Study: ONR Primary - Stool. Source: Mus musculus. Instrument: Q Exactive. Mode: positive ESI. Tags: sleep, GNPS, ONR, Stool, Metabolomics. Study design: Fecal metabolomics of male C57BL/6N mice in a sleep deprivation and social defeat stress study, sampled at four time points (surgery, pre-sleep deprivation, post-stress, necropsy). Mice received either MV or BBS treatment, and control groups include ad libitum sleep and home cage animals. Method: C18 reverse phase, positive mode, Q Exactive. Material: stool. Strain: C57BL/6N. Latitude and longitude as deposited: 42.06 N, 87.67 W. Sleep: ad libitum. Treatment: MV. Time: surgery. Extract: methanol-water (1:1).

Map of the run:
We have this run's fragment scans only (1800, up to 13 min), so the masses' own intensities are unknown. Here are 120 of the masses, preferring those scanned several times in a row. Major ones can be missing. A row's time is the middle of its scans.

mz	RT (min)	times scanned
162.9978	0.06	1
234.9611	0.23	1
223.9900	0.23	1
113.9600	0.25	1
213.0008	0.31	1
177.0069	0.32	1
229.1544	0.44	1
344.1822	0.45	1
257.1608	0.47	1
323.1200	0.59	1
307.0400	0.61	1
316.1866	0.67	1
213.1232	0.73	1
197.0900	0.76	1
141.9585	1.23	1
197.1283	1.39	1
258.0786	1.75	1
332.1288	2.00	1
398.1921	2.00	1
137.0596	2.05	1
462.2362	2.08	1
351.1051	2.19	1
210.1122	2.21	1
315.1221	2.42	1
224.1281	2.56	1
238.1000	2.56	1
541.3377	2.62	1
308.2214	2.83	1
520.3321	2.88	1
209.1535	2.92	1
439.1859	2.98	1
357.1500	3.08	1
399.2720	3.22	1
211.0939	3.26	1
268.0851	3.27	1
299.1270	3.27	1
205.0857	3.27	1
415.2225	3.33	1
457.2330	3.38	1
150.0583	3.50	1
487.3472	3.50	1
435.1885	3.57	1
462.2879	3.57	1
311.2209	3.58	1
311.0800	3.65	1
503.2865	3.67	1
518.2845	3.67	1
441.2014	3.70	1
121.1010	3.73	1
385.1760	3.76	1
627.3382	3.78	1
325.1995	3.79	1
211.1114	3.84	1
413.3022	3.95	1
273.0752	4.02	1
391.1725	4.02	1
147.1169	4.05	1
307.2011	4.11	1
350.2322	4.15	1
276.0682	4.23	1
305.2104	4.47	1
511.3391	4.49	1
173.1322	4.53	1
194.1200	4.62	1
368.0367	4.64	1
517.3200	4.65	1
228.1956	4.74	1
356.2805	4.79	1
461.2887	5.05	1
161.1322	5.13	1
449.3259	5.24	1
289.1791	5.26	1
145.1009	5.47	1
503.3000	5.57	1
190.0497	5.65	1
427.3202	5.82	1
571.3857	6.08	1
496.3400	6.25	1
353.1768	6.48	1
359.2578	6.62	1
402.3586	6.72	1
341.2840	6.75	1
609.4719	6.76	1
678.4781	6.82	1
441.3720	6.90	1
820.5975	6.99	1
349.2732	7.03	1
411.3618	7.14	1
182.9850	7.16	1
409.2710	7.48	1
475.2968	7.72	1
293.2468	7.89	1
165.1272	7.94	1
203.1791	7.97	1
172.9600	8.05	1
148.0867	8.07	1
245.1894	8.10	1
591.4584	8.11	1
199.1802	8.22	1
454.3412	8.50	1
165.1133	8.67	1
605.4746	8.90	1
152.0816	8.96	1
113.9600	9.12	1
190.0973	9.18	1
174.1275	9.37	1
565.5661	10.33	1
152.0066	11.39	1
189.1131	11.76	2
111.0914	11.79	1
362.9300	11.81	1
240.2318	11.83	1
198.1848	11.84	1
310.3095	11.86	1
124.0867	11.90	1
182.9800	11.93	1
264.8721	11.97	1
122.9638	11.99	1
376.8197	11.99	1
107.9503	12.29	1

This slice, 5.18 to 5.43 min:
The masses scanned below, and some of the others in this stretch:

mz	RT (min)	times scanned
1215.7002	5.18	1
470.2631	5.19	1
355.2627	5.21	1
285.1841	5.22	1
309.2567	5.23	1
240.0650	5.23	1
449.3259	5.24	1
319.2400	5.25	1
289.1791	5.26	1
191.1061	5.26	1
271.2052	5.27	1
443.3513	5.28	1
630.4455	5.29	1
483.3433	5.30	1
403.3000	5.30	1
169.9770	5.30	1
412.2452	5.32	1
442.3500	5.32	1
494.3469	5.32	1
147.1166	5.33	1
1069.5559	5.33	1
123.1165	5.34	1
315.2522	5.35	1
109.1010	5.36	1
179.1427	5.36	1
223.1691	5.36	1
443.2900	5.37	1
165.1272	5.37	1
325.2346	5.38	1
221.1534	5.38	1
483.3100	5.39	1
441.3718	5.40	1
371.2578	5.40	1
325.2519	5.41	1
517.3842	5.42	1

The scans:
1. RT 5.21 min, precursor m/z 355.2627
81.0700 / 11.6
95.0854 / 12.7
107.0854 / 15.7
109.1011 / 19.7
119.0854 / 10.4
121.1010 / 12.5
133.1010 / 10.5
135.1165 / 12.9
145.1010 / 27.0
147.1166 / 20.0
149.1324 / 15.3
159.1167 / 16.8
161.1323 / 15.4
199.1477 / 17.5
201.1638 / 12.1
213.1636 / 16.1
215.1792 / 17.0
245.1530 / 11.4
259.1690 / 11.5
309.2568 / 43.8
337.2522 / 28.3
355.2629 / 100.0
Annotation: Putatively 12-Ketolithocholic acid (C24H38O4, [M+H-2H2O]+): CC(CCC(=O)O)C1CCC2C3CCC4CC(O)CCC4(C)C3CC(=O)C12C A positional isomer or stereoisomer could give the same spectrum. Compound class: Steroids and steroid derivatives.
Annotated peaks:
- 95.0854 C7H11+
- 107.0854 C8H11+
- 109.1011 C8H13+
- 119.0854 C9H11+
- 121.1010 C9H13+
- 133.1010 C10H13+
- 135.1165 C10H15+
- 145.1010 C11H13+
- 147.1166 C11H15+
- 149.1324 C11H17+
- 159.1167 C12H15+
- 161.1323 C12H17+
- 199.1477 C15H19+
- 201.1638 C15H21+
- 213.1636 C16H21+
- 215.1792 C16H23+
- 245.1530 C16H21O2+
- 259.1690 C17H23O2+
- 309.2568 C23H33+
- 337.2522 C24H33O+
- 355.2629 C24H35O2+ precursor

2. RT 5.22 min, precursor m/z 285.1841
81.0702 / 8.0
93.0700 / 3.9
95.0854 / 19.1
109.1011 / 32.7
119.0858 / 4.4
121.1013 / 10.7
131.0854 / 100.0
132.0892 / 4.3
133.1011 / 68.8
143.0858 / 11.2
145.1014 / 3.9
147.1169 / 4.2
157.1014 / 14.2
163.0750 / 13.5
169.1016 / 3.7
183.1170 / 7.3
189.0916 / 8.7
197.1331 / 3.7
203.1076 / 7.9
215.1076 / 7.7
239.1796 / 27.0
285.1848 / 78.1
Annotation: Composition C19H25O2+; not identified further. Confidence 1.00.
Annotated peaks:
- 81.0702 C6H9+
- 95.0854 C7H11+
- 109.1011 C8H13+
- 119.0858 C9H11+
- 121.1013 C9H13+
- 131.0854 C10H11+
- 133.1011 C10H13+
- 143.0858 C11H11+
- 147.1169 C11H15+
- 157.1014 C12H13+
- 163.0750 C10H11O2+
- 183.1170 C14H15+
- 189.0916 C12H13O2+
- 239.1796 C18H23+
- 285.1848 C19H25O2+ precursor

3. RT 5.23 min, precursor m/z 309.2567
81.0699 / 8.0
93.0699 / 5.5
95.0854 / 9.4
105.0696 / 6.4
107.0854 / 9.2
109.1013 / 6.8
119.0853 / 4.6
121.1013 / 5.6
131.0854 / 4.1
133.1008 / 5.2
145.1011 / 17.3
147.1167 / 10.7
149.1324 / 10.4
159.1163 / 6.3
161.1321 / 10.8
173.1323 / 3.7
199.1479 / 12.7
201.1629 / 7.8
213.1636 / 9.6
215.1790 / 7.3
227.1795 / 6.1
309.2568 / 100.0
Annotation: Composition C23H33+; not identified further. This ion alone may not settle the call. Confidence 0.96.
Annotated peaks:
- 81.0699 C6H9+
- 93.0699 C7H9+
- 95.0854 C7H11+
- 105.0696 C8H9+
- 107.0854 C8H11+
- 109.1013 C8H13+
- 119.0853 C9H11+
- 121.1013 C9H13+
- 131.0854 C10H11+
- 133.1008 C10H13+
- 145.1011 C11H13+
- 147.1167 C11H15+
- 149.1324 C11H17+
- 159.1163 C12H15+
- 161.1321 C12H17+
- 173.1323 C13H17+
- 199.1479 C15H19+
- 201.1629 C15H21+
- 213.1636 C16H21+
- 215.1790 C16H23+
- 227.1795 C17H23+
- 309.2568 C23H33+ precursor

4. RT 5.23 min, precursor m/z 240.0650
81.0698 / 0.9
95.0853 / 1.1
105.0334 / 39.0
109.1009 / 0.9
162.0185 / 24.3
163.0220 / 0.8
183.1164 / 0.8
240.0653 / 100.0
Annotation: Composition C14H10NO3+; not identified further. Confidence 1.00.
Annotated peaks:
- 105.0334 C7H5O+
- 240.0653 C14H10NO3+ precursor

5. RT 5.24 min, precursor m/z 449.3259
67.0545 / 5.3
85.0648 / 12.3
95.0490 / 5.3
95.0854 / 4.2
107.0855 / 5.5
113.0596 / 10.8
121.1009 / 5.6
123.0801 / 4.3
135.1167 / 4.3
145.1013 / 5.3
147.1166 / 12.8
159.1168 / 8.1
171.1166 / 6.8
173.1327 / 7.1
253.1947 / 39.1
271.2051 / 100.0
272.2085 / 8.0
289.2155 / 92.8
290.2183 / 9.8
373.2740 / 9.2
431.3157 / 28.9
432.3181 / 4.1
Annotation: Composition C27H45O5+; not identified further. Confidence 1.00. Class: Steroids and steroid derivatives.
Annotated peaks:
- 67.0545 C5H7+
- 85.0648 C5H9O+
- 95.0490 C6H7O+
- 95.0854 C7H11+
- 107.0855 C8H11+
- 113.0596 C6H9O2+
- 121.1009 C9H13+
- 123.0801 C8H11O+
- 135.1167 C10H15+
- 145.1013 C11H13+
- 147.1166 C11H15+
- 159.1168 C12H15+
- 171.1166 C13H15+
- 173.1327 C13H17+
- 271.2051 C19H27O+
- 289.2155 C19H29O2+
- 373.2740 C24H37O3+
- 431.3157 C27H43O4+

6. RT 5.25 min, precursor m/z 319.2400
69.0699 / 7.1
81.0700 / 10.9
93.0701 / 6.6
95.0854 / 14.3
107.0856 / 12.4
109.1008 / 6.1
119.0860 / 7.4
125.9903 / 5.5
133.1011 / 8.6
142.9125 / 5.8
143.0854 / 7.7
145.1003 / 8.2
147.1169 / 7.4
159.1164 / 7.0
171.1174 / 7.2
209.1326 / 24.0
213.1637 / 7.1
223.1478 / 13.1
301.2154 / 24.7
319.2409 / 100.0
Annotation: Ion formula probably C24H31+. A better scan would help confirm this. Confidence 0.59.
Annotated peaks:
- 69.0699 C5H9+
- 81.0700 C6H9+
- 93.0701 C7H9+
- 95.0854 C7H11+
- 107.0856 C8H11+
- 109.1008 C8H13+
- 119.0860 C9H11+
- 133.1011 C10H13+
- 143.0854 C11H11+
- 145.1003 C11H13+
- 147.1169 C11H15+
- 159.1164 C12H15+
- 171.1174 C13H15+
- 209.1326 C16H17+
- 213.1637 C16H21+
- 223.1478 C17H19+
- 319.2409 C24H31+ precursor

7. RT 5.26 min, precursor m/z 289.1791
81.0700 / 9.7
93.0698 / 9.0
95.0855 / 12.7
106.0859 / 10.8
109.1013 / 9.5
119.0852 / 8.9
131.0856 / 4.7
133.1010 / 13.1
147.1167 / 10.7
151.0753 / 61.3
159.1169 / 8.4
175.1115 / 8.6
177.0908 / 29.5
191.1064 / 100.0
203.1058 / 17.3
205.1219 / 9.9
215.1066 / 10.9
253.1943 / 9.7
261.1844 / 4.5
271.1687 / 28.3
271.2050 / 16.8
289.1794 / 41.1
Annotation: Composition C18H25O3+; not identified further. Confidence 0.99.
Annotated peaks:
- 81.0700 C6H9+
- 93.0698 C7H9+
- 95.0855 C7H11+
- 109.1013 C8H13+
- 119.0852 C9H11+
- 131.0856 C10H11+
- 133.1010 C10H13+
- 147.1167 C11H15+
- 151.0753 C9H11O2+
- 159.1169 C12H15+
- 175.1115 C12H15O+
- 177.0908 C11H13O2+
- 191.1064 C12H15O2+
- 203.1058 C13H15O2+
- 205.1219 C13H17O2+
- 215.1066 C14H15O2+
- 261.1844 C17H25O2+
- 271.1687 C18H23O2+
- 289.1794 C18H25O3+ precursor

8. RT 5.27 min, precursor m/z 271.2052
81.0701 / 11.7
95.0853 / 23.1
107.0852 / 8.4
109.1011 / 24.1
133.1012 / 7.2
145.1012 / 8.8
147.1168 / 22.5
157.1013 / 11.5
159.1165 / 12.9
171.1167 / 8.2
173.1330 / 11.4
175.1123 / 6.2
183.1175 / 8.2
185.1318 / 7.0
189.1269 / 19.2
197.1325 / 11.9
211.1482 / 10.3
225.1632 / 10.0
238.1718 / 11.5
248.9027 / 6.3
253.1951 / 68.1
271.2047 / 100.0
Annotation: Composition C19H27O+; not identified further. Confidence 1.00. Class: Steroids and steroid derivatives.
Annotated peaks:
- 81.0701 C6H9+
- 95.0853 C7H11+
- 107.0852 C8H11+
- 109.1011 C8H13+
- 133.1012 C10H13+
- 145.1012 C11H13+
- 147.1168 C11H15+
- 157.1013 C12H13+
- 159.1165 C12H15+
- 171.1167 C13H15+
- 173.1330 C13H17+
- 175.1123 C12H15O+
- 183.1175 C14H15+
- 185.1318 C14H17+
- 189.1269 C13H17O+
- 197.1325 C15H17+
- 211.1482 C16H19+
- 225.1632 C17H21+
- 238.1718 C18H22+•
- 253.1951 C19H25+
- 271.2047 C19H27O+ precursor

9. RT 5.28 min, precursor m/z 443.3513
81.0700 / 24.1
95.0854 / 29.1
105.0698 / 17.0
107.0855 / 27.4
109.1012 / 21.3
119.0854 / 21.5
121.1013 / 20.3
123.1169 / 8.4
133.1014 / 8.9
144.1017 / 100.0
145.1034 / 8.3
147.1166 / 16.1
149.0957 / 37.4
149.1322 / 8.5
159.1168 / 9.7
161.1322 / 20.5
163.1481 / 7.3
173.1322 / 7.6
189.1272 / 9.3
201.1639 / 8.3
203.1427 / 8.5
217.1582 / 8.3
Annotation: Composition C29H47O3+; not identified further. Confidence 1.00.
Annotated peaks:
- 81.0700 C6H9+
- 95.0854 C7H11+
- 105.0698 C8H9+
- 107.0855 C8H11+
- 109.1012 C8H13+
- 119.0854 C9H11+
- 121.1013 C9H13+
- 123.1169 C9H15+
- 133.1014 C10H13+
- 147.1166 C11H15+
- 149.0957 C10H13O+
- 149.1322 C11H17+
- 159.1168 C12H15+
- 161.1322 C12H17+
- 163.1481 C12H19+
- 173.1322 C13H17+
- 189.1272 C13H17O+
- 201.1639 C15H21+
- 203.1427 C14H19O+
- 217.1582 C15H21O+

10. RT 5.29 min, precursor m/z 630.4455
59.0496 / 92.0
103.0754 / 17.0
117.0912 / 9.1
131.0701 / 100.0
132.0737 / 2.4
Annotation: Ranked ion formulas (unconfirmed): C32H66NNaO7P+, score 0.70. If right, neutral C32H66NO7P, [M+Na]+. Assuming C32H66NNaO7P+: fragments: 131.0701 C6H11O3+, 117.0912 C6H13O2+, 103.0754 C5H11O2+, 59.0496 C3H7O+. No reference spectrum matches.

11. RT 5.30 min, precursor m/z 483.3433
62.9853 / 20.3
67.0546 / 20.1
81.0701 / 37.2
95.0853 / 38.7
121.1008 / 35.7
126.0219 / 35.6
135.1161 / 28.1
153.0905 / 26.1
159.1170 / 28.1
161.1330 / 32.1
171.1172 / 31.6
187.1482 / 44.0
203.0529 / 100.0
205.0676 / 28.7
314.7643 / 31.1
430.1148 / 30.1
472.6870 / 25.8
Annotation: Fragments with one fitting formula: 171.1172 C13H15+, 161.1330 C12H17+, 159.1170 C12H15+, 135.1161 C10H15+, 121.1008 C9H13+, 95.0853 C7H11+, 81.0701 C6H9+, 67.0546 C5H7+. No confident formula. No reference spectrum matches.

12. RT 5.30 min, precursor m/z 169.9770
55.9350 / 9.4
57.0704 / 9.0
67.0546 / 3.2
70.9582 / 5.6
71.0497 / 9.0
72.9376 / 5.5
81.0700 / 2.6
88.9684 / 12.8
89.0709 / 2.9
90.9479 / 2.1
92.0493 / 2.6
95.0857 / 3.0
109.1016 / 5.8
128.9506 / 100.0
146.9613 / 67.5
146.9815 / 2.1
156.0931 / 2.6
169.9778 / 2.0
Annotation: Reads as inorganic or metal-containing ion. Confidence 0.80.

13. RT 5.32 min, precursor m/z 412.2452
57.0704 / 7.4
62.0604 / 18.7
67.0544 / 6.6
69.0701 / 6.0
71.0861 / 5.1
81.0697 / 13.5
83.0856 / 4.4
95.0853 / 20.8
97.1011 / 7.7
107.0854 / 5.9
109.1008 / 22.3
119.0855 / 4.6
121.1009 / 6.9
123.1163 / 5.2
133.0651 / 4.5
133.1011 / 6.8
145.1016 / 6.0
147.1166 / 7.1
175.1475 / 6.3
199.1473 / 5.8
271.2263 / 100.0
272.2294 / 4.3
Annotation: lysophosphatidylethanolamine; LPE 13:0; C18H38NO7P; [M+H]+.
Annotated peaks:
- 57.0704 C4H9+
- 62.0604 C2H8NO+
- 67.0544 C5H7+
- 69.0701 C5H9+
- 71.0861 C5H11+
- 81.0697 C6H9+
- 83.0856 C6H11+
- 95.0853 C7H11+
- 97.1011 C7H13+
- 107.0854 C8H11+
- 109.1008 C8H13+
- 119.0855 C9H11+
- 121.1009 C9H13+
- 123.1163 C9H15+
- 133.0651 C9H9O+
- 133.1011 C10H13+
- 145.1016 C11H13+
- 147.1166 C11H15+
- 175.1475 C13H19+
- 199.1473 C15H19+
- 271.2263 C16H31O3+

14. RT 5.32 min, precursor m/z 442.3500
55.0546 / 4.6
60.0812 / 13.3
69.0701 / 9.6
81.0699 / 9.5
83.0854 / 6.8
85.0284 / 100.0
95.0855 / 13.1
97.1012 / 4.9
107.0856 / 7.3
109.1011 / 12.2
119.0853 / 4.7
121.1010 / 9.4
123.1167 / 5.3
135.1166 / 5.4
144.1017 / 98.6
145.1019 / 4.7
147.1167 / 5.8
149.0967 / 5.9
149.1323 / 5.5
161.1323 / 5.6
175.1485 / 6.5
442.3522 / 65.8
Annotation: Lipid: CAR 18:1;O (C25H47NO5, [M+H]+). Only the carbons, unsaturation and extra oxygens of the chain are known.
Annotated peaks:
- 55.0546 C4H7+
- 60.0812 C3H10N+
- 69.0701 C5H9+
- 81.0699 C6H9+
- 83.0854 C6H11+
- 85.0284 C4H5O2+
- 95.0855 C7H11+
- 97.1012 C7H13+
- 107.0856 C8H11+
- 109.1011 C8H13+
- 119.0853 C9H11+
- 121.1010 C9H13+
- 123.1167 C9H15+
- 135.1166 C10H15+
- 144.1017 C7H14NO2+
- 145.1019 C11H13+
- 147.1167 C11H15+
- 149.0967 C10H13O+
- 149.1323 C11H17+
- 161.1323 C12H17+
- 175.1485 C13H19+
- 442.3522 C25H48NO5+ precursor

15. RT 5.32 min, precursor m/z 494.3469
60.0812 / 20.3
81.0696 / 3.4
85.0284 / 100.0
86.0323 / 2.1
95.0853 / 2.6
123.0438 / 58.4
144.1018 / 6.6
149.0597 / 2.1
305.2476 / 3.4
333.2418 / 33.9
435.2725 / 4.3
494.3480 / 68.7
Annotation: CAR 21:4;O2, C28H47NO6, [M+H]+; acylcarnitine by its class-specific fragments.
Annotated peaks:
- 60.0812 C3H10N+
- 85.0284 C4H5O2+
- 123.0438 C7H7O2+
- 144.1018 C7H14NO2+
- 333.2418 C21H33O3+
- 435.2725 C25H39O6+
- 494.3480 C28H48NO6+ precursor

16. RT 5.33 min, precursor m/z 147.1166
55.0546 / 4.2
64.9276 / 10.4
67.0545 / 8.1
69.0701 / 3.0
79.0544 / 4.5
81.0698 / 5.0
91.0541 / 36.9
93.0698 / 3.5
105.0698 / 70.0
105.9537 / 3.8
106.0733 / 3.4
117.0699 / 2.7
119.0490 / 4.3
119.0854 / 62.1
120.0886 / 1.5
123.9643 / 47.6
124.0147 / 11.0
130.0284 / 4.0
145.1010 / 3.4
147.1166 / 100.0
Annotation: Composition C11H15+; not identified further. Confidence 1.00.
Annotated peaks:
- 55.0546 C4H7+
- 67.0545 C5H7+
- 69.0701 C5H9+
- 79.0544 C6H7+
- 81.0698 C6H9+
- 91.0541 C7H7+
- 93.0698 C7H9+
- 105.0698 C8H9+
- 119.0854 C9H11+
- 147.1166 C11H15+ precursor

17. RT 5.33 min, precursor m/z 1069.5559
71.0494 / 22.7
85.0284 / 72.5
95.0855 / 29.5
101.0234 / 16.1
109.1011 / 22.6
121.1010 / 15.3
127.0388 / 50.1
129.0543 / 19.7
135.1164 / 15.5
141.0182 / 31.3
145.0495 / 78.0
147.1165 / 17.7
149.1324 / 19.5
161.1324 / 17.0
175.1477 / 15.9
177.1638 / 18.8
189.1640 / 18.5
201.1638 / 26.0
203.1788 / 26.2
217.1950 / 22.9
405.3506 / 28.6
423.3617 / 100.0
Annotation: Likely Soyasaponin bg, CC1=C(O)C(=O)CC(OC2CC(C)(C)CC3C4=CCC5C6(C)CCC(OC7OC(C(=O)O)C(O)C(O)C7OC7OC(CO)C(O)C(O)C7OC7OC(C)C(O)C(O)C7O)C(C)(CO)C6CCC5(C)C4(C)CCC23C)O1 or a close isomer (C54H84O21, [M+H]+). Confidence 0.89.
Candidates, with the chance of each:
- Soyasaponin bg, CC1=C(O)C(=O)CC(OC2CC(C)(C)CC3C4=CCC5C6(C)CCC(OC7OC(C(=O)O)C(O)C(O)C7OC7OC(CO)C(O)C(O)C7OC7OC(C)C(O)C(O)C7O)C(C)(CO)C6CCC5(C)C4(C)CCC23C)O1 as [M+H]+ (0.21)
- Primulic acid, CC1OC(OC2C(OC3CCC4(C)C(CCC5(C)C4CC=C4C6CC(C)(C)CCC6(CO)C(O)CC45C)C3(C)C)OC(C(=O)O)C(OC3OC(COC4OC(CO)C(O)C(O)C4O)C(O)C(O)C3O)C2O)C(O)C(O)C1O as [M+H-2H2O]+ (0.03)
- something else (0.76)
Annotated peaks:
- 71.0494 C4H7O+
- 85.0284 C4H5O2+
- 95.0855 C7H11+
- 101.0234 C4H5O3+
- 109.1011 C8H13+
- 121.1010 C9H13+
- 127.0388 C6H7O3+
- 129.0543 C6H9O3+
- 135.1164 C10H15+
- 141.0182 C6H5O4+
- 145.0495 C6H9O4+
- 147.1165 C11H15+
- 149.1324 C11H17+
- 161.1324 C12H17+
- 175.1477 C13H19+
- 177.1638 C13H21+
- 189.1640 C14H21+
- 201.1638 C15H21+
- 203.1788 C15H23+
- 217.1950 C16H25+
- 405.3506 C30H45+
- 423.3617 C30H47O+

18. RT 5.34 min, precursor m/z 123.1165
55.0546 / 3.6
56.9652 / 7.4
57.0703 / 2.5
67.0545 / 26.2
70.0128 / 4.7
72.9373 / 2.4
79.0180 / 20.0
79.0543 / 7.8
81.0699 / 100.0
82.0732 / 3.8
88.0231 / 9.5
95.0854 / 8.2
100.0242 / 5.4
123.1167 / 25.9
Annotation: Composition C9H15+; not identified further. Confidence 1.00.
Annotated peaks:
- 67.0545 C5H7+
- 79.0543 C6H7+
- 81.0699 C6H9+
- 95.0854 C7H11+
- 123.1167 C9H15+ precursor

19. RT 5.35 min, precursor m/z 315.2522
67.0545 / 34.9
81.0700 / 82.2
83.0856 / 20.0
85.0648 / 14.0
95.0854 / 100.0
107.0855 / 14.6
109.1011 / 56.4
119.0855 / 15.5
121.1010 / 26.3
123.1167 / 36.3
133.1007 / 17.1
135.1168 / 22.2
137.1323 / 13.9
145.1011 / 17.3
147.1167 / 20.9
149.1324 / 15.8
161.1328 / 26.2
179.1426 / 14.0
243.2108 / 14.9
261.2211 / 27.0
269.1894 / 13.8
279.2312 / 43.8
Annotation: Ion C18H35O4+, likely [M+H]+ of C18H34O4; structure open. Confidence 0.81. Class: Fatty Acyls.
Annotated peaks:
- 67.0545 C5H7+
- 81.0700 C6H9+
- 83.0856 C6H11+
- 85.0648 C5H9O+
- 95.0854 C7H11+
- 107.0855 C8H11+
- 109.1011 C8H13+
- 119.0855 C9H11+
- 121.1010 C9H13+
- 123.1167 C9H15+
- 133.1007 C10H13+
- 135.1168 C10H15+
- 137.1323 C10H17+
- 145.1011 C11H13+
- 147.1167 C11H15+
- 149.1324 C11H17+
- 161.1328 C12H17+
- 243.2108 C18H27+
- 261.2211 C18H29O+
- 279.2312 C18H31O2+

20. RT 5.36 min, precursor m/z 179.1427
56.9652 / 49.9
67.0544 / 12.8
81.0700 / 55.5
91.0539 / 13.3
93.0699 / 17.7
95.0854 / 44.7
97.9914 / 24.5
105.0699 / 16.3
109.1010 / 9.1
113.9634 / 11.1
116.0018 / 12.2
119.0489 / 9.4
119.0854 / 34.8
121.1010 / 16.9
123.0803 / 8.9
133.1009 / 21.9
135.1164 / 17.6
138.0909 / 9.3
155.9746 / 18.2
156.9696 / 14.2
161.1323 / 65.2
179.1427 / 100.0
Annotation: Composition C12H19O+; not identified further. Confidence 1.00.
Annotated peaks:
- 67.0544 C5H7+
- 81.0700 C6H9+
- 91.0539 C7H7+
- 93.0699 C7H9+
- 95.0854 C7H11+
- 105.0699 C8H9+
- 109.1010 C8H13+
- 119.0854 C9H11+
- 121.1010 C9H13+
- 123.0803 C8H11O+
- 133.1009 C10H13+
- 135.1164 C10H15+
- 161.1323 C12H17+
- 179.1427 C12H19O+ precursor

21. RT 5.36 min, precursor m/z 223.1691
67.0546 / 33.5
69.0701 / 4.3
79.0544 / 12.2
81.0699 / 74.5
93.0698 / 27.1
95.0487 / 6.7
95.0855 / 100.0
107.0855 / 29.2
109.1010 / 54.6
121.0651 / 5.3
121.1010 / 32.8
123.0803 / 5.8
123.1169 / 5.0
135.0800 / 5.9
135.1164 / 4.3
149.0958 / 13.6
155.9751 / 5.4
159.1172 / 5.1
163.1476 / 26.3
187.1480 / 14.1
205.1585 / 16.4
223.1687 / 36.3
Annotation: Composition C14H23O2+; not identified further. Confidence 1.00.
Annotated peaks:
- 67.0546 C5H7+
- 69.0701 C5H9+
- 79.0544 C6H7+
- 81.0699 C6H9+
- 93.0698 C7H9+
- 95.0487 C6H7O+
- 95.0855 C7H11+
- 107.0855 C8H11+
- 109.1010 C8H13+
- 121.0651 C8H9O+
- 121.1010 C9H13+
- 123.0803 C8H11O+
- 123.1169 C9H15+
- 135.0800 C9H11O+
- 135.1164 C10H15+
- 149.0958 C10H13O+
- 159.1172 C12H15+
- 163.1476 C12H19+
- 187.1480 C14H19+
- 205.1585 C14H21O+
- 223.1687 C14H23O2+ precursor

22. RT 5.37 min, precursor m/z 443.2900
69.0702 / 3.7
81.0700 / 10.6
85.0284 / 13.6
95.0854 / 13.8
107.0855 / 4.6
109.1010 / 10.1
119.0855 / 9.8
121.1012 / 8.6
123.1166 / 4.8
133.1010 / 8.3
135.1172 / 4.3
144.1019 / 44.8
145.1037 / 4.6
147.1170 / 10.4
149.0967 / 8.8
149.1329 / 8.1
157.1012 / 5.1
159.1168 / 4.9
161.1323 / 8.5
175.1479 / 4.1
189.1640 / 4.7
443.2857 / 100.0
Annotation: Ranked ion formulas (unconfirmed): C26H39N2O4+, score 0.68. If right, neutral C26H38N2O4, [M+H]+. Assuming C26H39N2O4+: peaks explained: 189.1640 C14H21+, 175.1479 C13H19+, 161.1323 C12H17+, 159.1168 C12H15+, 157.1012 C12H13+, 149.1329 C11H17+, 149.0967 C10H13O+, 147.1170 C11H15+, 144.1019 C7H14NO2+, 135.1172 C10H15+, 133.1010 C10H13+, 123.1166 C9H15+, 121.1012 C9H13+, 119.0855 C9H11+, 109.1010 C8H13+, 107.0855 C8H11+, 95.0854 C7H11+, 85.0284 C4H5O2+, 81.0700 C6H9+, 69.0702 C5H9+. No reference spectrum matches.

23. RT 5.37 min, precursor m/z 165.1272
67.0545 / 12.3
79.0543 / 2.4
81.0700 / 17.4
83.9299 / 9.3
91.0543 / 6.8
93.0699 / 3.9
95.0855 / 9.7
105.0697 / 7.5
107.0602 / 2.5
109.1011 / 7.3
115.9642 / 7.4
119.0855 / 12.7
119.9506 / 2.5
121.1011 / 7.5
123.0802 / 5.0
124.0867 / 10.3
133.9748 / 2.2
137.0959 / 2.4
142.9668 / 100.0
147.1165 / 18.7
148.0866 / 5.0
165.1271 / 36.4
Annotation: Composition C11H17O+; not identified further. Some main peaks are unassigned, so the spectrum may be mixed.

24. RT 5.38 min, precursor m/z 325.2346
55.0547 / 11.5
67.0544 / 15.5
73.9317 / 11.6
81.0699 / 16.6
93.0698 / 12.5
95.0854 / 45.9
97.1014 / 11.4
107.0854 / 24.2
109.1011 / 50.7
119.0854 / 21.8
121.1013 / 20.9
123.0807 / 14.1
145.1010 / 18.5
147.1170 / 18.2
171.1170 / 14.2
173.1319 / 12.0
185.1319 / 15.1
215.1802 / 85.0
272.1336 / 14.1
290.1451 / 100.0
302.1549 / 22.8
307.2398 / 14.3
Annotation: Fragments with one fitting formula: 123.0807 C8H11O+, 121.1013 C9H13+, 119.0854 C9H11+, 109.1011 C8H13+, 107.0854 C8H11+, 97.1014 C7H13+, 95.0854 C7H11+, 93.0698 C7H9+, 81.0699 C6H9+, 67.0544 C5H7+, 55.0547 C4H7+. No confident formula. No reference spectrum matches.

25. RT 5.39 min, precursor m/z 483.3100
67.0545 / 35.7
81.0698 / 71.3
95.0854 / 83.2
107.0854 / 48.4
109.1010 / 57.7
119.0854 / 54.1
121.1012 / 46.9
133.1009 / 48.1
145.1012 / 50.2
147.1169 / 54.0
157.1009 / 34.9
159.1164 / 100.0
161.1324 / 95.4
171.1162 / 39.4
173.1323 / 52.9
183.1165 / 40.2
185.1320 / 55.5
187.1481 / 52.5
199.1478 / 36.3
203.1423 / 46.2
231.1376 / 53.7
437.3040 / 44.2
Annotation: Composition C30H43O5+; not identified further. Confidence 0.99.
Annotated peaks:
- 67.0545 C5H7+
- 81.0698 C6H9+
- 95.0854 C7H11+
- 107.0854 C8H11+
- 109.1010 C8H13+
- 119.0854 C9H11+
- 121.1012 C9H13+
- 133.1009 C10H13+
- 145.1012 C11H13+
- 147.1169 C11H15+
- 157.1009 C12H13+
- 159.1164 C12H15+
- 161.1324 C12H17+
- 171.1162 C13H15+
- 173.1323 C13H17+
- 183.1165 C14H15+
- 185.1320 C14H17+
- 187.1481 C14H19+
- 199.1478 C15H19+
- 203.1423 C14H19O+
- 231.1376 C15H19O2+
- 437.3040 C29H41O3+

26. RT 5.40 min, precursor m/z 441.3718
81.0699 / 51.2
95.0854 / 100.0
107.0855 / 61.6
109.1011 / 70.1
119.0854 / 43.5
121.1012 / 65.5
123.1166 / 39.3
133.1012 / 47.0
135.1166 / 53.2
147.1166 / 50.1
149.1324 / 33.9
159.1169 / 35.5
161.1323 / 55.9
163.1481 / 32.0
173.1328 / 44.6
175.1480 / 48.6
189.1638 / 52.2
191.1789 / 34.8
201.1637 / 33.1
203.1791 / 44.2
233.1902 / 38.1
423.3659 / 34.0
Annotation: Composition C30H49O2+; not identified further. Confidence 1.00. Class: Prenol lipids.
Annotated peaks:
- 81.0699 C6H9+
- 95.0854 C7H11+
- 107.0855 C8H11+
- 109.1011 C8H13+
- 119.0854 C9H11+
- 121.1012 C9H13+
- 123.1166 C9H15+
- 133.1012 C10H13+
- 135.1166 C10H15+
- 147.1166 C11H15+
- 149.1324 C11H17+
- 159.1169 C12H15+
- 161.1323 C12H17+
- 163.1481 C12H19+
- 173.1328 C13H17+
- 175.1480 C13H19+
- 189.1638 C14H21+
- 191.1789 C14H23+
- 201.1637 C15H21+
- 203.1791 C15H23+
- 233.1902 C16H25O+

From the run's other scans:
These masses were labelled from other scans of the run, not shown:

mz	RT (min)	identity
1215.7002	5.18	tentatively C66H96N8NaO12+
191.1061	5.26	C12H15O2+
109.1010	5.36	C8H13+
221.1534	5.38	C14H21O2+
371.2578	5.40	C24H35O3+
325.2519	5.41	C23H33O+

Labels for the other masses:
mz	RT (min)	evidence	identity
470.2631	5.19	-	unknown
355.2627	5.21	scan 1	putatively 12-Ketolithocholic acid, C24H38O4 [M+H-2H2O]+
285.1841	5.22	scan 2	C19H25O2+
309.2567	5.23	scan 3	probably C23H33+
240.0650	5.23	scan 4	C14H10NO3+
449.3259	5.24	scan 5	C27H45O5+
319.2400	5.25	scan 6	tentatively C24H31+
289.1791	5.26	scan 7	C18H25O3+
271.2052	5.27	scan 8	C19H27O+
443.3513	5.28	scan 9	C29H47O3+
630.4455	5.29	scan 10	unknown
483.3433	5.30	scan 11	unknown
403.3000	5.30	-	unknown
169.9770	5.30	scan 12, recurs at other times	probably an inorganic or metal-containing ion (perhaps background, or a peak's tail)
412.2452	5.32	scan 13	LPE 13:0, C18H38NO7P [M+H]+
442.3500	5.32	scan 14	CAR 18:1;O, C25H47NO5 [M+H]+
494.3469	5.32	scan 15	CAR 21:4;O2, C28H47NO6 [M+H]+
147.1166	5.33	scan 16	C11H15+
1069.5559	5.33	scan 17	likely Soyasaponin bg or an isomer, C54H84O21 [M+H]+
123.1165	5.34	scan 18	C9H15+
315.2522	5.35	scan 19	probably C18H34O4 [M+H]+
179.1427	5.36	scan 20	C12H19O+
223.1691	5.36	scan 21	C14H23O2+
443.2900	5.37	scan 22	unknown
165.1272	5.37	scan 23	probably C11H17O+ (the spectrum may be mixed)
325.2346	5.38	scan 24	unknown
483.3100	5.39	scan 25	C30H43O5+
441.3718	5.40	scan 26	C30H49O2+
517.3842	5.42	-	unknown